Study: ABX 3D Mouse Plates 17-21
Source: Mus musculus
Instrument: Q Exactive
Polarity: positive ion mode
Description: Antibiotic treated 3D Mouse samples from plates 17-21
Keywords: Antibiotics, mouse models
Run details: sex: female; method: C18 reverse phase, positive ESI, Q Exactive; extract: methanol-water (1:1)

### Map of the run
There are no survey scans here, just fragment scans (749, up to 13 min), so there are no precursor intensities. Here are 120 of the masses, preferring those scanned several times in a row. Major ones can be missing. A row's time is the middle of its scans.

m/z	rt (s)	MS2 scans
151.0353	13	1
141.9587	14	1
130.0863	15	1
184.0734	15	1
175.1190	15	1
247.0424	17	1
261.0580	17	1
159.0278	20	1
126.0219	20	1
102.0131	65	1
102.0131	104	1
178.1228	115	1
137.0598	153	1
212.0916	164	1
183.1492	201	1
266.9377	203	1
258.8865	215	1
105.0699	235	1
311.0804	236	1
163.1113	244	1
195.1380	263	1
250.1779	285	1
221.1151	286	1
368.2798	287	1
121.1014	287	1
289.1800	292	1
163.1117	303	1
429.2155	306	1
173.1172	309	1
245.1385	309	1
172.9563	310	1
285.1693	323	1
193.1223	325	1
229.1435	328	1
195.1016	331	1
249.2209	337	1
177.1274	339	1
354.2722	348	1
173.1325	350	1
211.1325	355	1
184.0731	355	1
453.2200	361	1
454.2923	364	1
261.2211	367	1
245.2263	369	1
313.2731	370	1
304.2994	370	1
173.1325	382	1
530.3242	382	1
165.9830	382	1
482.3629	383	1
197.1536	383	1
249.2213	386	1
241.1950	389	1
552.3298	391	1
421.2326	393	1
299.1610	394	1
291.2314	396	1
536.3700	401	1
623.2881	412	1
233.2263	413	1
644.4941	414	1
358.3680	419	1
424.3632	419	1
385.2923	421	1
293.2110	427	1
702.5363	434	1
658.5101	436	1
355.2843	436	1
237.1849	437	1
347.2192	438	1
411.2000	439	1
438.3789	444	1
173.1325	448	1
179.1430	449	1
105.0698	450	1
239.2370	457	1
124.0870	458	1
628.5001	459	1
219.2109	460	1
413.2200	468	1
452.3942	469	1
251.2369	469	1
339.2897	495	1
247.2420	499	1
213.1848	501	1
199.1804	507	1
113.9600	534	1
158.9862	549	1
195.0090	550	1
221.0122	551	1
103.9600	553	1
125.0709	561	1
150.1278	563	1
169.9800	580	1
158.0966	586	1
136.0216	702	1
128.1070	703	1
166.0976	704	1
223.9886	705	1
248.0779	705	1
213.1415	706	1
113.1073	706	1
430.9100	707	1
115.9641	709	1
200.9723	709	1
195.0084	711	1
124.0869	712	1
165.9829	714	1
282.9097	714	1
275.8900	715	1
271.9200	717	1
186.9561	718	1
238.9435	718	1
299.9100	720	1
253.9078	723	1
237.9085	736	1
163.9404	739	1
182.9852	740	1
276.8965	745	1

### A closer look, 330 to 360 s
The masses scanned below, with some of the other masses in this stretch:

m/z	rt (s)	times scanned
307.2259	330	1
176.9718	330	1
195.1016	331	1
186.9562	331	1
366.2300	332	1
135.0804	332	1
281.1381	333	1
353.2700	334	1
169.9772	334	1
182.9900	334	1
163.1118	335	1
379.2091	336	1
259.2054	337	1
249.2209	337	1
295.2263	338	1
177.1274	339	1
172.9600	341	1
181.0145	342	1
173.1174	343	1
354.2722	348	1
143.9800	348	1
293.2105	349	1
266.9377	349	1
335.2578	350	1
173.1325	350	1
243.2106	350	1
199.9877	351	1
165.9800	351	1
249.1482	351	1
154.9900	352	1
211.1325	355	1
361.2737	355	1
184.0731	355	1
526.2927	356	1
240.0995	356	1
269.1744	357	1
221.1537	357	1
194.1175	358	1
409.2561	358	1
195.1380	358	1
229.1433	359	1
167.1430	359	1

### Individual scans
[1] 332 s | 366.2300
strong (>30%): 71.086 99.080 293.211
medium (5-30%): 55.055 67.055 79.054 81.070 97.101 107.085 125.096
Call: Small ions: 125.096 C8H13O+, 107.085 C8H11+, 99.080 C6H11O+, 97.101 C7H13+, 81.070 C6H9+, 79.054 C6H7+, 71.086 C5H11+, 67.055 C5H7+, 55.055 C4H7+. Formula: undetermined. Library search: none.

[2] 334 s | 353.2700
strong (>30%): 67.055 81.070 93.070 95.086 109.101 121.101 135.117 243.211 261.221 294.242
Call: A weak lead: MG 18:3, C21H36O4, [M+H]+.
Peaks:
- 67.055 = C5H7+
- 81.070 = C6H9+
- 93.070 = C7H9+
- 95.086 = C7H11+
- 109.101 = C8H13+
- 121.101 = C9H13+
- 135.117 = C10H15+
- 243.211 = C18H27+
- 261.221 = C18H29O+ (C3H8O3 lost)

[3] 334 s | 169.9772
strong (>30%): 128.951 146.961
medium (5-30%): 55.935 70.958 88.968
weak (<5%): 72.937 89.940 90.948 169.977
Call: Reads as inorganic or metal-containing ion.

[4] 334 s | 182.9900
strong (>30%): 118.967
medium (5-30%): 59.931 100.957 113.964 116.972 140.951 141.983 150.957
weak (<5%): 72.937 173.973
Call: Reads as inorganic or metal-containing ion.

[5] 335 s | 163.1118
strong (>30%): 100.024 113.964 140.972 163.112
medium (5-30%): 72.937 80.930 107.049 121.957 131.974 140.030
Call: The ion is C11H15O+. This scan alone may not settle the call. Some main peaks are unassigned, so the spectrum may be mixed.

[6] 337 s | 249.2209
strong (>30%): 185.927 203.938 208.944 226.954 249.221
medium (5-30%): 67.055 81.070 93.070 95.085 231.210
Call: The ion is C17H29O+. This scan alone may not settle the call. Some main peaks are unassigned, so the spectrum may be mixed.

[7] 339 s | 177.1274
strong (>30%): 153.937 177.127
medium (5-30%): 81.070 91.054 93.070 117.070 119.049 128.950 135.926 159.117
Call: The ion is C12H17O+.
Peaks:
- 81.070 = C6H9+ (C6H8O lost)
- 91.054 = C7H7+ (C5H10O lost)
- 93.070 = C7H9+ (C5H8O lost)
- 117.070 = C9H9+ (C3H8O lost)
- 119.049 = C8H7O+ (C4H10 lost)
- 159.117 = C12H15+ (H2O lost)
- 177.127 = C12H17O+ precursor

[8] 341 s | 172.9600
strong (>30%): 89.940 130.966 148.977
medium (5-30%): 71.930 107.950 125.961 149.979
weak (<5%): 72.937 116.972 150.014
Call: Reads as inorganic or metal-containing ion.

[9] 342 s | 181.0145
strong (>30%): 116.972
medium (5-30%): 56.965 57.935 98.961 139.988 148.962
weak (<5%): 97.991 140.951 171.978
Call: Reads as inorganic or metal-containing ion.

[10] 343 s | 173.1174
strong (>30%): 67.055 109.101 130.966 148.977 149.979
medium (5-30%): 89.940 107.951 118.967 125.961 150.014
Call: Ion formula probably C9H17O3+. This scan alone may not settle the call. Some main peaks are unassigned, so the spectrum may be mixed.

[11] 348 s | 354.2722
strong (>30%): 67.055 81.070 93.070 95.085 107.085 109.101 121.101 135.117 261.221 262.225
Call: Probably MG 18:3, C21H36O4, as [M+H]+. What was isolated is the M+1 isotope of that ion.

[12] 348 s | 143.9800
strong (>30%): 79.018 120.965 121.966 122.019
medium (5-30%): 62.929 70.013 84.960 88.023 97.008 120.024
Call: Reads as inorganic or metal-containing ion.

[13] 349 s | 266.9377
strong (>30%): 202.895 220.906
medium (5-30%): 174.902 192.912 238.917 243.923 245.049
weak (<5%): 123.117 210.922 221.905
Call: Reads as inorganic or metal-containing ion.

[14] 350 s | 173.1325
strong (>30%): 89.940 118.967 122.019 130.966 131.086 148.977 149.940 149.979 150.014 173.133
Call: The ion is C13H17+. This scan alone may not settle the call. Some main peaks are unassigned, so the spectrum may be mixed.

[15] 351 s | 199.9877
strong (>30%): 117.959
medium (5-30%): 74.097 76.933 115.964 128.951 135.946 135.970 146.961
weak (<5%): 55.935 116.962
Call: Reads as inorganic or metal-containing ion.

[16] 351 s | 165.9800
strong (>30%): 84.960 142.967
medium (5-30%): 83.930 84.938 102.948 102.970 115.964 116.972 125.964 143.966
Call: Reads as inorganic or metal-containing ion.

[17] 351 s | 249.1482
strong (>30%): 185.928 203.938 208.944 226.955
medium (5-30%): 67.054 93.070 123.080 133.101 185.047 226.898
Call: Ion formula probably C15H21O3+. The call may need more than this one scan. Some main peaks are unassigned, so the spectrum may be mixed.

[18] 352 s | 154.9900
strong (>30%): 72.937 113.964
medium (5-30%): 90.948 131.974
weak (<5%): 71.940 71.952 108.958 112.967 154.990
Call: Reads as inorganic or metal-containing ion.

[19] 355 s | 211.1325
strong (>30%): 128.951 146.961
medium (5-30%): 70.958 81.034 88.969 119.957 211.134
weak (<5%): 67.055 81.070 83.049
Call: Ion C12H19O3+, likely [M+H]+ of C12H18O3; structure open. Some main peaks are unassigned, so the spectrum may be mixed.

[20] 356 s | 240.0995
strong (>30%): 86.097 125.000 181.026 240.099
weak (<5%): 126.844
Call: [M]+ of C8H19NO5P; a weak lead is C[N+](C)(C)CCOP(=O)(O)OCCC=O or something close to it. Class: Organic phosphoric acids and derivatives.
Peaks:
- 86.097 = C5H12N+
- 125.000 = C2H6O4P+
- 181.026 = C5H10O5P+ (C3H9N lost)
- 240.099 = C8H19NO5P+ precursor

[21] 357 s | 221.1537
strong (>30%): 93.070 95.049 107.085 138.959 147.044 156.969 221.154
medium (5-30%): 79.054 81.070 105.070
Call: The ion is C14H21O2+.
Peaks:
- 79.054 = C6H7+
- 81.070 = C6H9+
- 93.070 = C7H9+
- 95.049 = C6H7O+
- 105.070 = C8H9+
- 107.085 = C8H11+
- 221.154 = C14H21O2+ precursor

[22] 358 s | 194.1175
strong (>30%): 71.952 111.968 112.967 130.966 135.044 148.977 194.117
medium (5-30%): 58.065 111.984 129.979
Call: The ion is C11H16NO2+. Some main peaks are unassigned, so the spectrum may be mixed.

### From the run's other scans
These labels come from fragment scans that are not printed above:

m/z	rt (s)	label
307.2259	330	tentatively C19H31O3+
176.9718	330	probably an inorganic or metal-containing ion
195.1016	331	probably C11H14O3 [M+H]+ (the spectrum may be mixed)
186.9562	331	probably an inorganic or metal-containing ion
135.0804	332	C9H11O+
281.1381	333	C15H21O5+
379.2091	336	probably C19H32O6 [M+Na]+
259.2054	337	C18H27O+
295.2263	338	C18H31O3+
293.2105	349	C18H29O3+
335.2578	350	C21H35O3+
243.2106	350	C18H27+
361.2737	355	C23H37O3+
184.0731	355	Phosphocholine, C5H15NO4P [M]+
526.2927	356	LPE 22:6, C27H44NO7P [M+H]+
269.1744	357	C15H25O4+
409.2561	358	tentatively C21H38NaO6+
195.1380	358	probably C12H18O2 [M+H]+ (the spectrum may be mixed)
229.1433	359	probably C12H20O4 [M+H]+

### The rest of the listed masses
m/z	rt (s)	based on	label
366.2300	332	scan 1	unlabelled
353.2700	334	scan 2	tentatively MG 18:3, C21H36O4 [M+H]+
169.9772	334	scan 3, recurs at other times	probably an inorganic or metal-containing ion (perhaps background, or a peak's tail)
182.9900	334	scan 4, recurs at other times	probably an inorganic or metal-containing ion (perhaps background, or a peak's tail)
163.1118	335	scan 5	probably C11H15O+ (the spectrum may be mixed)
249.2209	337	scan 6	probably C17H29O+ (the spectrum may be mixed)
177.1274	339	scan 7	C12H17O+
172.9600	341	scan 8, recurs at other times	probably an inorganic or metal-containing ion (perhaps background, or a peak's tail)
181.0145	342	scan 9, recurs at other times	probably an inorganic or metal-containing ion (perhaps background, or a peak's tail)
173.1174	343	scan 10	tentatively C9H17O3+ (the spectrum may be mixed)
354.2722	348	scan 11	perhaps an isotope peak of C21H37O4+
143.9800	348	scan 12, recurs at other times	probably an inorganic or metal-containing ion (perhaps background, or a peak's tail)
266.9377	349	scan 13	probably an inorganic or metal-containing ion
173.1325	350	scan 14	probably C13H17+ (the spectrum may be mixed)
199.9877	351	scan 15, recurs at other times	probably an inorganic or metal-containing ion (perhaps background, or a peak's tail)
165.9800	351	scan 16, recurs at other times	probably an inorganic or metal-containing ion (perhaps background, or a peak's tail)
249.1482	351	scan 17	tentatively C15H21O3+ (the spectrum may be mixed)
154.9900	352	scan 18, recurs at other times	probably an inorganic or metal-containing ion (perhaps background, or a peak's tail)
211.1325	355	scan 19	probably C12H18O3 [M+H]+ (the spectrum may be mixed)
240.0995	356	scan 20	tentatively C[N+](C)(C)CCOP(=O)(O)OCCC=O or an isomer, C8H19NO5P [M]+
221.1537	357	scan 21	C14H21O2+
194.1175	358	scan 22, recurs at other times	probably C11H16NO2+ (the spectrum may be mixed) (perhaps background, or a peak's tail)
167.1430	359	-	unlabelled